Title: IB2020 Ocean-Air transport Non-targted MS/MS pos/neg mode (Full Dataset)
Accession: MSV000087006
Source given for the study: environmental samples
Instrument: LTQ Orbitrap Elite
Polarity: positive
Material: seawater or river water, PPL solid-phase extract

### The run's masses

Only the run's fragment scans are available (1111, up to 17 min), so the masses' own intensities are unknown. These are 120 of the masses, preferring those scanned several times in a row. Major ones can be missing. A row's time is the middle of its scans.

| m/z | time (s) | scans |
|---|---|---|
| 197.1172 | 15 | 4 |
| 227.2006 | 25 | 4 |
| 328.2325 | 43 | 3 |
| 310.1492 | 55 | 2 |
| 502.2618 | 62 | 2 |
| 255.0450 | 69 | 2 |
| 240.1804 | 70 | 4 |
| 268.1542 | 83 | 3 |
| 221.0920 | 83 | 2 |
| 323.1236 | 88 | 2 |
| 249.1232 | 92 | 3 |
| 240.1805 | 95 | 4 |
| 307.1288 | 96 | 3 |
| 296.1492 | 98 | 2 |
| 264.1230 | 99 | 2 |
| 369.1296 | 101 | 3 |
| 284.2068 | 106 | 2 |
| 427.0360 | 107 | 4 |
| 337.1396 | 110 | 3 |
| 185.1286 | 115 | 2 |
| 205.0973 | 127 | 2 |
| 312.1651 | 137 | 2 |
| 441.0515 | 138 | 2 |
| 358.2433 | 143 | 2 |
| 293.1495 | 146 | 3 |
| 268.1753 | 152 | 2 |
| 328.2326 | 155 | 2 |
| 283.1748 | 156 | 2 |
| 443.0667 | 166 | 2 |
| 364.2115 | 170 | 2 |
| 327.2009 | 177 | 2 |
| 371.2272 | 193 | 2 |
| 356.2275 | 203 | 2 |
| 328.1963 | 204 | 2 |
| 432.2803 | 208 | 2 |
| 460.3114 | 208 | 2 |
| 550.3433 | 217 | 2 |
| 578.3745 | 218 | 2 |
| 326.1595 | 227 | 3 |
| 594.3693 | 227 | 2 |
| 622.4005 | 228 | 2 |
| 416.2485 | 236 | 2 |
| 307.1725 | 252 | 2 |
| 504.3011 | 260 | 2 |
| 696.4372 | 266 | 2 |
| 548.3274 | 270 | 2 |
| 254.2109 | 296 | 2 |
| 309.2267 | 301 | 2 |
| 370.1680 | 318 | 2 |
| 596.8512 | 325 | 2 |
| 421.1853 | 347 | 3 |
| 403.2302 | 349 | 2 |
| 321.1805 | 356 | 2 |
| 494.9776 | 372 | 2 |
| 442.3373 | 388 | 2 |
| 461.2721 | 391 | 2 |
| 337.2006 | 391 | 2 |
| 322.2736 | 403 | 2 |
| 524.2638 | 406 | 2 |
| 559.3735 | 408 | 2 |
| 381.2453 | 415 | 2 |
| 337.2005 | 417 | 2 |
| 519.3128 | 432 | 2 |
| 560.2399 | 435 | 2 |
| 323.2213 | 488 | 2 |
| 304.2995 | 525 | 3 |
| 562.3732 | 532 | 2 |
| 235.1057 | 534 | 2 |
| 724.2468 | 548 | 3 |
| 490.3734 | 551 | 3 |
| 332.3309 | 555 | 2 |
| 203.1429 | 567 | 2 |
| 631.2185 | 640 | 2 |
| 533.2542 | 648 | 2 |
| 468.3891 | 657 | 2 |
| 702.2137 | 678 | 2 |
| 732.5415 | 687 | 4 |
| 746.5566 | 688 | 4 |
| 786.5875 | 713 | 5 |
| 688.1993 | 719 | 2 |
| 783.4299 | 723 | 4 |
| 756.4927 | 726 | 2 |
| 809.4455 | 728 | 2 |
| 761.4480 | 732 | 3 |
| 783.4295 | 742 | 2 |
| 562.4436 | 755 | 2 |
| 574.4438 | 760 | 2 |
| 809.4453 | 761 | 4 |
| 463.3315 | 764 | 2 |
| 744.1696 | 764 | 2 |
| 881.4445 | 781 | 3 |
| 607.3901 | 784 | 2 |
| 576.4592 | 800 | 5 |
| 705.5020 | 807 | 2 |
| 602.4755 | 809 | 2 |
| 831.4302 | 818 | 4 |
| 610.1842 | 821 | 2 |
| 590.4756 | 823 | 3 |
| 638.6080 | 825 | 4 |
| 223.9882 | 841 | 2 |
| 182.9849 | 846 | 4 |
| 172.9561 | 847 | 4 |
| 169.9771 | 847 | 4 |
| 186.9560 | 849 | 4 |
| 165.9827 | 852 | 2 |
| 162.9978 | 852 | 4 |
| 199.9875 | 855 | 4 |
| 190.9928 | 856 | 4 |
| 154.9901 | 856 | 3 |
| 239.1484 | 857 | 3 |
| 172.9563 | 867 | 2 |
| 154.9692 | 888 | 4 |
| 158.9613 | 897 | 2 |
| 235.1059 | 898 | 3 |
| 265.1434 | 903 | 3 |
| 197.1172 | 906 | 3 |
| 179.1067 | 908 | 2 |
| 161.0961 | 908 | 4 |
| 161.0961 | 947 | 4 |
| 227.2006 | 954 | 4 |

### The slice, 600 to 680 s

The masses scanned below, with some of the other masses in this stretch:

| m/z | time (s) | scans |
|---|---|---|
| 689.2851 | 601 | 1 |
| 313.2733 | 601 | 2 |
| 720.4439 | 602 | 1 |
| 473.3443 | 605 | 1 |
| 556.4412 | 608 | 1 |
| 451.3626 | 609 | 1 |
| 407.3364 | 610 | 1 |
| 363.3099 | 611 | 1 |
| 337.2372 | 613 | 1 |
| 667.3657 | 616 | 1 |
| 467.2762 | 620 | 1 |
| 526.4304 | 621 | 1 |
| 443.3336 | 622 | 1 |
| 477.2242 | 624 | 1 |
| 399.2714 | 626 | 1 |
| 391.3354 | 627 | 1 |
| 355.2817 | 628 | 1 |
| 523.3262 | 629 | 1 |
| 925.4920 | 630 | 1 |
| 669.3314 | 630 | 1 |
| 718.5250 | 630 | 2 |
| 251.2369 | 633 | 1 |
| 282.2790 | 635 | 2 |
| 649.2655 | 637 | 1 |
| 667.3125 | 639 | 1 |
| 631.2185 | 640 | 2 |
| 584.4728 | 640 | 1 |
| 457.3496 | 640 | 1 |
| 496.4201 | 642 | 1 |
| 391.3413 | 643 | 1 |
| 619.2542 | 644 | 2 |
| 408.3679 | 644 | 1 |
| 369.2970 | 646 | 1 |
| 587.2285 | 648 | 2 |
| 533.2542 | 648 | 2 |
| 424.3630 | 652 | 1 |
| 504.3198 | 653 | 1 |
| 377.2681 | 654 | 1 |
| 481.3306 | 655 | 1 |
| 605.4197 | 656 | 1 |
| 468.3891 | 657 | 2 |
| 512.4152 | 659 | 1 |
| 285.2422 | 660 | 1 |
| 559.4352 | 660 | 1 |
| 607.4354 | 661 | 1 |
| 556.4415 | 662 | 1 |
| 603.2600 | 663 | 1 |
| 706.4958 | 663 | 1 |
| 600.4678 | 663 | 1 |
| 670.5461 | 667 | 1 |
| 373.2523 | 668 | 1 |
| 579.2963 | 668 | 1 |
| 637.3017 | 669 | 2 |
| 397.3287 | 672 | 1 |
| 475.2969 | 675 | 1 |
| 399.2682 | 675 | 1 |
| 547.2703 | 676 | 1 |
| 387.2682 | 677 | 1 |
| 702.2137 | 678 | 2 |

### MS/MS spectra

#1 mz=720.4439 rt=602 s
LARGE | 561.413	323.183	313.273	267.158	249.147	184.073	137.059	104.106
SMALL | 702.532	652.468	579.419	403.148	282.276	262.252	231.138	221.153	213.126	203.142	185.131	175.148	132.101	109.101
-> Tentative formulas, best first: C36H67NO11P+, score 0.81; C41H63NNaO8+, score 0.08. Under C36H67NO11P+: assigned ions: 561.413 C34H57O6+, 323.183 C18H27O5+, 313.273 C19H37O3+, 267.158 C15H23O4+, 249.147 C15H21O3+, 231.138 C15H19O2+, 221.153 C14H21O2+, 213.126 C15H17O+, 203.142 C14H19O+, 184.073 C5H15NO4P+, 175.148 C13H19+, 137.059 C8H9O2+, 132.101 C6H14NO2+, 104.106 C5H14NO+.

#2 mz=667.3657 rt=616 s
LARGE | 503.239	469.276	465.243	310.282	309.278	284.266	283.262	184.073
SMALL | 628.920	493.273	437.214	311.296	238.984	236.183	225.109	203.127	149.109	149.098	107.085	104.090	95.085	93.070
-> Fragments with one fitting formula: 107.085 C8H11+, 95.085 C7H11+, 93.070 C7H9+.

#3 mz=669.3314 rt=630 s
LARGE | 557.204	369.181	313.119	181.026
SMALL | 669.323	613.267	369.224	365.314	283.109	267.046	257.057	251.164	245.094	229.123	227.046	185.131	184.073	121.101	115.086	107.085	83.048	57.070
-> Mass differences fit C4H8 to 613.267. Fragments with one fitting formula: 115.086 C5H11N2O+, 83.048 C5H7O+.

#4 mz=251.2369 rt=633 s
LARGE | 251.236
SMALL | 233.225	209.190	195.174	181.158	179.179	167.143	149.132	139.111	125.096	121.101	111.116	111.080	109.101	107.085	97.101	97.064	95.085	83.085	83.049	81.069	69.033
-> Likely formula C17H30O ([M+H]+, ion C17H31O+).
Candidates for C17H30O [M+H]+, with the chance of each: 5,5-dimethyl-3-nonylcyclohex-2-en-1-one, CCCCCCCCCC1=CC(=O)CC(C)(C)C1 (0.10); none of these (0.90)
Annotated peaks: 251.236: precursor; 233.225: C17H29+ (H2O lost); 209.190: C14H25O+ (C3H6 lost); 195.174: C13H23O+ (C4H8 lost); 181.158: C12H21O+ (C5H10 lost); 179.179: C13H23+ (C4H8O lost); 167.143: C11H19O+ (C6H12 lost); 149.132: C11H17+; 139.111: C9H15O+; 125.096: C8H13O+; 121.101: C9H13+; 111.116: C8H15+; 111.080: C7H11O+; 109.101: C8H13+; 107.085: C8H11+; 97.101: C7H13+; 97.064: C6H9O+; 95.085: C7H11+; 83.085: C6H11+; 83.049: C5H7O+; 81.069: C6H9+; 69.033: C4H5O+

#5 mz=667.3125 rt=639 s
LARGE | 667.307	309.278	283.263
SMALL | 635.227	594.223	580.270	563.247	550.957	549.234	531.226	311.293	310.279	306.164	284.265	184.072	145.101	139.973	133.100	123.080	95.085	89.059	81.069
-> Fragments with one fitting formula: 145.101 C11H13+, 133.100 C10H13+, 123.080 C8H11O+, 95.085 C7H11+, 89.059 C4H9O2+, 81.069 C6H9+.

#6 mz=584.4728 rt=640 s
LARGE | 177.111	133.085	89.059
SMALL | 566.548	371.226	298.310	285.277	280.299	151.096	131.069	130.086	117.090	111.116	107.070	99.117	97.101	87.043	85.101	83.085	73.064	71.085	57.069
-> Ion formula C30H66NO9+; adduct and structure open. Class: Organooxygen compounds.
Annotated peaks: 298.310: C19H40NO+; 177.111: C8H17O4+; 133.085: C6H13O3+; 117.090: C6H13O2+; 107.070: C4H11O3+; 97.101: C7H13+; 89.059: C4H9O2+; 87.043: C4H7O2+; 85.101: C6H13+; 73.064: C4H9O+; 71.085: C5H11+; 57.069: C4H9+

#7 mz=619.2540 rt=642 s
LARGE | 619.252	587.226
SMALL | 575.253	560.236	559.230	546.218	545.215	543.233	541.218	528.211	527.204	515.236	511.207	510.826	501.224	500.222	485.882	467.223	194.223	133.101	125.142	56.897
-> Likely formula C36H34N4O6 ([M+H]+, ion C36H35N4O6+). Class: Tetrapyrroles and derivatives.
Candidates for C36H34N4O6 [M+H]+, with the chance of each: C=CC1=C(C)C2=NC1=CC1=NC(=CC3=NC4=C(C5=NC(=C2)C(C)=C5CCC(=O)OC)C(C(=O)OC)OC(=O)C4=C3C)C(CC)=C1C (in silico) (0.09); C=Cc1c(C)c2cc3nc(cc4[nH]c(cc5nc(cc1[nH]2)C(C)=C5CC)cc4C(=O)O)C1(C)C3=CC=C(C(=O)OC)C1C(=O)OC (in silico) (0.03); none of these (0.88)
Annotated peaks: 619.252: precursor; 587.226: C35H31N4O5+ (CH4O lost); 559.230: C34H31N4O4+ (C2H4O2 lost); 545.215: C33H29N4O4+ (C3H6O2 lost); 528.211: C30H30N3O6+ (C6H5N lost); 527.204: C33H27N4O3+ (C3H8O3 lost); 511.207: C30H29N3O5+•; 133.101: C10H13+

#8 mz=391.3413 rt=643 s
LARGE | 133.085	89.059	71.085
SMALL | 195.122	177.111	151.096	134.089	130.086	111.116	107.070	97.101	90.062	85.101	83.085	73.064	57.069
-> [M+H]+ of C22H46O5; a weak lead is 2-[2-[2-(2-tetradecoxyethoxy)ethoxy]ethoxy]ethanol, CCCCCCCCCCCCCCOCCOCCOCCOCCO or something close to it. Class: Organooxygen compounds.
Annotated peaks: 195.122: C8H19O5+; 151.096: C6H15O4+; 107.070: C4H11O3+; 85.101: C6H13+; 71.085: C5H11+; 57.069: C4H9+

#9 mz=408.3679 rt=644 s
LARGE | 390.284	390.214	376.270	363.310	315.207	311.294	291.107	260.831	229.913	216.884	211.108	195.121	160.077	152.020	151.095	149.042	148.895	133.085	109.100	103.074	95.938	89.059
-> Comes out with scan 8, and the two masses fit one molecule, C22H46O5, as [M+H]+ there and [M+NH4]+ here. So this ion is probably C22H50NO5+.

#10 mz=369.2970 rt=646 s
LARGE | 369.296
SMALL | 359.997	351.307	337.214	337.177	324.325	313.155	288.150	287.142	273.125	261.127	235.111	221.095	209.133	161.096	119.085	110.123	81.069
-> Ion formula C20H42NaO4+; adduct and structure open. Another ion of the same compound would help confirm this.

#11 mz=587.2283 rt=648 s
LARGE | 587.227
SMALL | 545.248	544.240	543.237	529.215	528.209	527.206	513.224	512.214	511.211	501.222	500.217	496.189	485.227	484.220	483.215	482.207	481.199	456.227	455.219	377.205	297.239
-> Tentative composition C35H31N4O5+. A better scan would help confirm this.
Candidates for C35H30N4O5 [M+H]+, with the chance of each: C=CC1=C(C)c2cc3[nH]c(c(C=CC(=O)O)c3C)c3c4nc(cc5[nH]c(cc1n2)c(C)c5C=C)C(C)=C4C(=O)C3C(=O)OC (0.27); none of these (0.73)
Annotated peaks: 587.227: precursor; 543.237: C34H31N4O3+ (CO2 lost); 527.206: C33H27N4O3+ (C2H4O2 lost); 511.211: C33H27N4O2+ (C2H4O3 lost); 496.189: C34H26NO3+ (CH5N3O2 lost)

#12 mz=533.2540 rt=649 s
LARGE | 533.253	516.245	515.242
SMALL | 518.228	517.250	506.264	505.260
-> Tentative composition C33H33N4O3+.
Annotated peaks: 533.253: precursor; 515.242: C33H31N4O2+ (H2O lost)

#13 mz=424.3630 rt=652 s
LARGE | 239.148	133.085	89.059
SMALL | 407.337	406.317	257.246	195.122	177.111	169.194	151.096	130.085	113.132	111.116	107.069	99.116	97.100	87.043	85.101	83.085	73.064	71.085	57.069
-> Likely Laureth-5, CCCCCCCCCCCCOCCOCCOCCOCCOCCO or a close isomer (C22H46O6, [M+NH4]+). Class: Organooxygen compounds.
Annotated peaks: 239.148: C10H23O6+; 195.122: C8H19O5+; 151.096: C6H15O4+; 107.069: C4H11O3+; 97.100: C7H13+; 85.101: C6H13+; 73.064: C4H9O+; 71.085: C5H11+; 57.069: C4H9+

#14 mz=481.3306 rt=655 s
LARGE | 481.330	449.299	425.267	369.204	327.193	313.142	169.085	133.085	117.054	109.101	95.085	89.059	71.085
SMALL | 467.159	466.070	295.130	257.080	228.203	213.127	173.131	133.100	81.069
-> Tentative composition C31H45O4+. A better scan would help confirm this.
Annotated peaks: 481.330: precursor; 425.267: C27H37O4+ (C4H8 lost); 369.204: C23H29O4+; 313.142: C19H21O4+; 257.080: C15H13O4+; 213.127: C15H17O+; 173.131: C13H17+; 169.085: C9H13O3+; 133.100: C10H13+; 117.054: C5H9O3+; 109.101: C8H13+; 95.085: C7H11+; 81.069: C6H9+; 71.085: C5H11+

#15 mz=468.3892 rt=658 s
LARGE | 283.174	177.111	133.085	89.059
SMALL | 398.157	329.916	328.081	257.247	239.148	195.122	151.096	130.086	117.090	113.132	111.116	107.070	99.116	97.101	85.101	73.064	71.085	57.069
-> Likely formula C24H50O7 ([M+NH4]+, ion C24H54NO7+). Class: Organooxygen compounds.
Candidates for C24H50O7 [M+NH4]+, with the chance of each: Hexaethylene glycol monododecyl ether, CCCCCCCCCCCCOCCOCCOCCOCCOCCOCCO (0.38); CCCCCCCCCCC(C)OCCOCCOCCOCCOCCOCCO (in silico) (0.05); none of these (0.57)
Annotated peaks: 283.174: C12H27O7+; 257.247: C16H33O2+; 239.148: C10H23O6+; 195.122: C8H19O5+; 107.070: C4H11O3+; 85.101: C6H13+; 71.085: C5H11+; 57.069: C4H9+

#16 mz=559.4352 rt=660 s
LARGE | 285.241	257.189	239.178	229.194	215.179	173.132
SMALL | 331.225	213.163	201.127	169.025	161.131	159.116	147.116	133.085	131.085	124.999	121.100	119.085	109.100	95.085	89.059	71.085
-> Ion formula C35H59O5+; adduct and structure open.
Annotated peaks: 331.225: C21H31O3+; 285.241: C17H33O3+; 257.189: C18H25O+; 239.178: C18H23+; 229.194: C17H25+; 215.179: C16H23+; 213.163: C16H21+; 201.127: C14H17O+; 173.132: C13H17+; 161.131: C12H17+; 159.116: C12H15+; 147.116: C11H15+; 131.085: C10H11+; 121.100: C9H13+; 119.085: C9H11+; 109.100: C8H13+; 95.085: C7H11+; 71.085: C5H11+

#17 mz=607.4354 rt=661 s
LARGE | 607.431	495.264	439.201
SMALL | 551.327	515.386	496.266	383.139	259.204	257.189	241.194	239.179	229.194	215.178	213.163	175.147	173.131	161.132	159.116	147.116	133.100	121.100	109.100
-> Tentative composition C39H59O5+. A better scan would help confirm this. Much of the strong signal is not assigned to this ion.

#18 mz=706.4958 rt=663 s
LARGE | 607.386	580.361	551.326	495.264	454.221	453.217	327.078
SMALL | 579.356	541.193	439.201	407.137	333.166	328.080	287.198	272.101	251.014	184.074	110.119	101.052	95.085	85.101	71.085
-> Fragments with one fitting formula: 85.101 C6H13+, 71.085 C5H11+.

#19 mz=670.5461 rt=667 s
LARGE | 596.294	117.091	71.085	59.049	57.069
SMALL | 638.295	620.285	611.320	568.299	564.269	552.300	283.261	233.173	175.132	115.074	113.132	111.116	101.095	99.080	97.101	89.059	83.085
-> Likely formula C35H72O10 ([M+NH4]+, ion C35H76NO10+). Class: Organooxygen compounds.
Candidates for C35H72O10 [M+NH4]+, with the chance of each: CCCCCCCCOCC(C)OCC(C)OCC(C)OCC(C)OCC(C)OCC(C)OCC(C)OCC(C)OCC(C)O (in silico) (0.11); none of these (0.89)
Annotated peaks: 233.173: C12H25O4+; 175.132: C9H19O3+; 117.091: C6H13O2+; 115.074: C6H11O2+; 113.132: C8H17+; 111.116: C8H15+; 101.095: C6H13O+; 99.080: C6H11O+; 97.101: C7H13+; 83.085: C6H11+; 71.085: C5H11+; 59.049: C3H7O+; 57.069: C4H9+

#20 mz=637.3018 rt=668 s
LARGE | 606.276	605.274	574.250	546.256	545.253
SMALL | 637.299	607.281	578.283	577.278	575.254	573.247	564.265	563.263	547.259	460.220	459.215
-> Likely formula C37H40N4O6 ([M+H]+, ion C37H41N4O6+).

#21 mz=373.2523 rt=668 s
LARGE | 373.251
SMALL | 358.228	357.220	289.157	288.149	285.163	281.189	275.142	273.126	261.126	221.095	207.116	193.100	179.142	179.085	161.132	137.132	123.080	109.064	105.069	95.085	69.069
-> Tentative composition C27H33O+. May be an in-source fragment.
Annotated peaks: 373.251: precursor; 358.228: C26H30O+•; 357.220: C26H29O+ (CH4 lost); 289.157: C21H21O+ (C6H12 lost); 288.149: C21H20O+•; 285.163: C22H21+ (C5H12O lost); 281.189: C20H25O+ (C7H8 lost); 275.142: C20H19O+ (C7H14 lost); 273.126: C20H17O+; 261.126: C19H17O+; 221.095: C16H13O+; 207.116: C16H15+; 193.100: C15H13+; 179.142: C12H19O+; 179.085: C14H11+; 161.132: C12H17+; 137.132: C10H17+; 123.080: C8H11O+; 109.064: C7H9O+; 105.069: C8H9+; 95.085: C7H11+; 69.069: C5H9+

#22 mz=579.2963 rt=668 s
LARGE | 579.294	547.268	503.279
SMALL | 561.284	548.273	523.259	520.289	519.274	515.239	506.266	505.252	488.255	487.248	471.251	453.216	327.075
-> Tentative composition C35H39N4O4+. Class: Tetrapyrroles and derivatives.
Candidates for C35H38N4O4 [M+H]+, with the chance of each: C=Cc1c2[nH]c(c1C)C=C1NC(=C3c4[nH]c(c(C)c4C(=O)C3C(=O)OC)C=c3[nH]c(c(C)c3CC)=C2)C(CCC=O)C1C (0.19); C=Cc1c2[nH]c(c1C)C=C1NC(=C3c4[nH]c(c(C)c4C(=O)C3C(=O)OC)C=c3[nH]c(c(C=O)c3CC)=C2)C(CCC)C1C (0.13); C=Cc1c(C)c2cc3nc(cc4nc(cc5[nH]c(cc1[nH]2)c(C)c5CC)C(C)=C4CCC(=O)OC)C(CCC(=O)O)=C3C (0.05); CCc1c(C)c2cc3[nH]c(cc4nc(c5c6nc(cc1[nH]2)C(C)=C6CC5)C(CCC(=O)OC)C4C)c(C)c3C=CC(=O)O (0.03); none of these (0.60)
Annotated peaks: 579.294: precursor; 547.268: C34H35N4O3+ (CH4O lost); 506.266: C34H36NO3+ (CH3N3O lost); 503.279: C33H35N4O+ (C2H4O3 lost); 487.248: C32H31N4O+ (C3H8O3 lost)

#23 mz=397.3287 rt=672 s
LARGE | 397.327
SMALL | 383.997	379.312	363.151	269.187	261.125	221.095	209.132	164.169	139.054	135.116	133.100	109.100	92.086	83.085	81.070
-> Ion formula C22H46NaO4+; adduct and structure open. Another ion of the same compound would help confirm this.

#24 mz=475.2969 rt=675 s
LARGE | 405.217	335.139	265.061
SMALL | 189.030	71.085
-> Tentative composition C28H44O4P+. Class: Organic phosphoric acids and derivatives.
Annotated peaks: 405.217: C23H34O4P+ (C5H10 lost); 335.139: C18H24O4P+; 265.061: C13H14O4P+; 71.085: C5H11+

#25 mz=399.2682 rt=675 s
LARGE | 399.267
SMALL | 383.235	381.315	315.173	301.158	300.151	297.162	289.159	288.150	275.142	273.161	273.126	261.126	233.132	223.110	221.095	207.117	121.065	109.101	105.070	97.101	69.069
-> The ion is best explained as C29H35O+.
Annotated peaks: 399.267: precursor; 383.235: C28H31O+ (CH4 lost); 315.173: C23H23O+ (C6H12 lost); 301.158: C22H21O+ (C7H14 lost); 297.162: C23H21+; 288.150: C21H20O+•; 275.142: C20H19O+; 273.126: C20H17O+; 261.126: C19H17O+; 233.132: C18H17+; 223.110: C16H15O+; 221.095: C16H13O+; 121.065: C8H9O+; 109.101: C8H13+; 105.070: C8H9+; 97.101: C7H13+; 69.069: C5H9+

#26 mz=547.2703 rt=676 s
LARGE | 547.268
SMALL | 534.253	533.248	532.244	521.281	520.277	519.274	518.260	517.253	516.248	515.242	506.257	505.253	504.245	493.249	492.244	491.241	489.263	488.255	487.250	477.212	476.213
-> Tentative composition C34H35N4O3+. Another ion of the same compound would help confirm this.

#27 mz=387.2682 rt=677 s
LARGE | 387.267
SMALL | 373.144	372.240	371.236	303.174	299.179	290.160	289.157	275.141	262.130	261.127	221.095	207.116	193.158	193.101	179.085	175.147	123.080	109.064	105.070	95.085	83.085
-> Fragments with one fitting formula: 123.080 C8H11O+, 109.064 C7H9O+, 105.070 C8H9+, 95.085 C7H11+, 83.085 C6H11+.

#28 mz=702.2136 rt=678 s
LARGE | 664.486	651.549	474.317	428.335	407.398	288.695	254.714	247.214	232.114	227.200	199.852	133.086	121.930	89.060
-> Reads as siloxane background ion. A better scan would help confirm this.

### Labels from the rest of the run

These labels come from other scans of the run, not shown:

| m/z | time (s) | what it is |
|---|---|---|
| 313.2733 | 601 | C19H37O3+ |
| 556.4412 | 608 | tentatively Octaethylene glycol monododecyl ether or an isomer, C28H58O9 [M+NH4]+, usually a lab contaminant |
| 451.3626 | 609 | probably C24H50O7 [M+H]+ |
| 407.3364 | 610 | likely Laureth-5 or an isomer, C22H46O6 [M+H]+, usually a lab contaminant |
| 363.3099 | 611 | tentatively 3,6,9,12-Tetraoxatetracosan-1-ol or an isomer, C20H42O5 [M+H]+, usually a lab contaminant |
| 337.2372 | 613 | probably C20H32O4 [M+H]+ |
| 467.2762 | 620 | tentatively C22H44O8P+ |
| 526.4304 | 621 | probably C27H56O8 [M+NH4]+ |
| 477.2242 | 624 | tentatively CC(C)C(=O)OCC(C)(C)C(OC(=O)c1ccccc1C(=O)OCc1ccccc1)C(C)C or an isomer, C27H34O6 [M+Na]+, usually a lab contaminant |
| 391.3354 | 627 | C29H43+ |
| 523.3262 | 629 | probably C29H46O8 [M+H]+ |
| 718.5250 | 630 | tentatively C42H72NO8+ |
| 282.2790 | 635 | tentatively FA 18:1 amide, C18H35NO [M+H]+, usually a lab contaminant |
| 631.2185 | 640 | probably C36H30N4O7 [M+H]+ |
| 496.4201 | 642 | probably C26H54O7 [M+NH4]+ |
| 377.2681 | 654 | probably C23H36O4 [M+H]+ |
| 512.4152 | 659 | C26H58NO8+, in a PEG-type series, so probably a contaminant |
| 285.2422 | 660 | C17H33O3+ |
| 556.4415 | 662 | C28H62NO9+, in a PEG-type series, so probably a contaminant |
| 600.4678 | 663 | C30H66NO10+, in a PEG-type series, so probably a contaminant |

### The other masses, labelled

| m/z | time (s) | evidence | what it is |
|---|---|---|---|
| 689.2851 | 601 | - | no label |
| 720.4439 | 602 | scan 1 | no label |
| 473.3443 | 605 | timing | probably [M+Na]+ of the molecule that gives 451.3626 (C24H50O7) |
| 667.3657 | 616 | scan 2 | no label |
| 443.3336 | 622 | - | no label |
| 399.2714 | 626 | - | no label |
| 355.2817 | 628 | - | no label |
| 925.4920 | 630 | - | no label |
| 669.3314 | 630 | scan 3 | no label |
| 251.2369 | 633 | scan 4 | probably C17H30O [M+H]+ |
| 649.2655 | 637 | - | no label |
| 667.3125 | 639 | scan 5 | no label |
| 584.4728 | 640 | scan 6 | C30H66NO9+ |
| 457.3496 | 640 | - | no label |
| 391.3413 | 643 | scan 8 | tentatively 2-[2-[2-(2-tetradecoxyethoxy)ethoxy]ethoxy]ethanol or an isomer, C22H46O5 [M+H]+, usually a lab contaminant |
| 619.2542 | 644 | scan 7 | probably C36H34N4O6 [M+H]+ |
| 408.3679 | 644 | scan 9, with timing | probably [M+NH4]+ of the molecule that gives 391.3413 (C22H46O5), usually a lab contaminant |
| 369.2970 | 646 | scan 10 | probably C20H42NaO4+ |
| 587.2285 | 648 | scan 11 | tentatively C35H31N4O5+ |
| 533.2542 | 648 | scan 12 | tentatively C33H33N4O3+ |
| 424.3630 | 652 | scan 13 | likely Laureth-5 or an isomer, C22H46O6 [M+NH4]+, usually a lab contaminant |
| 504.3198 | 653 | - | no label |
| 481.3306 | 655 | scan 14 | tentatively C31H45O4+ |
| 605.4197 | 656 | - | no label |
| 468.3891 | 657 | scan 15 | probably C24H50O7 [M+NH4]+, in a PEG-type series, so probably a contaminant |
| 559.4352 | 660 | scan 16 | C35H59O5+ |
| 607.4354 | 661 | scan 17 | tentatively C39H59O5+ (the spectrum may be mixed) |
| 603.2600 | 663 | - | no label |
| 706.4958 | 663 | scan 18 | no label |
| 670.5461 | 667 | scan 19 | probably C35H72O10 [M+NH4]+ |
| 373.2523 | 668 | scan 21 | tentatively C27H33O+ |
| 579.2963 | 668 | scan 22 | tentatively C35H39N4O4+ |
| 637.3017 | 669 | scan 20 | probably C37H40N4O6 [M+H]+ |
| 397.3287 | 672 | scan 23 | probably C22H46NaO4+ |
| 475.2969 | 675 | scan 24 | tentatively C28H44O4P+ |
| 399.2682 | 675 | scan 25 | C29H35O+ |
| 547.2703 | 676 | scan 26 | tentatively C34H35N4O3+ |
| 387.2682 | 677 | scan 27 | no label |
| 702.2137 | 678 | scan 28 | probably a siloxane background ion |

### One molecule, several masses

- At 609 s, 2 masses probably come from one molecule, C24H50O7: 451.3626 [M+H]+ and 473.3443 [M+Na]+.
- At 643 s, 2 masses probably come from one molecule, tentatively 2-[2-[2-(2-tetradecoxyethoxy)ethoxy]ethoxy]ethanol or an isomer (C22H46O5), usually a lab contaminant: 391.3413 [M+H]+ and 408.3679 [M+NH4]+.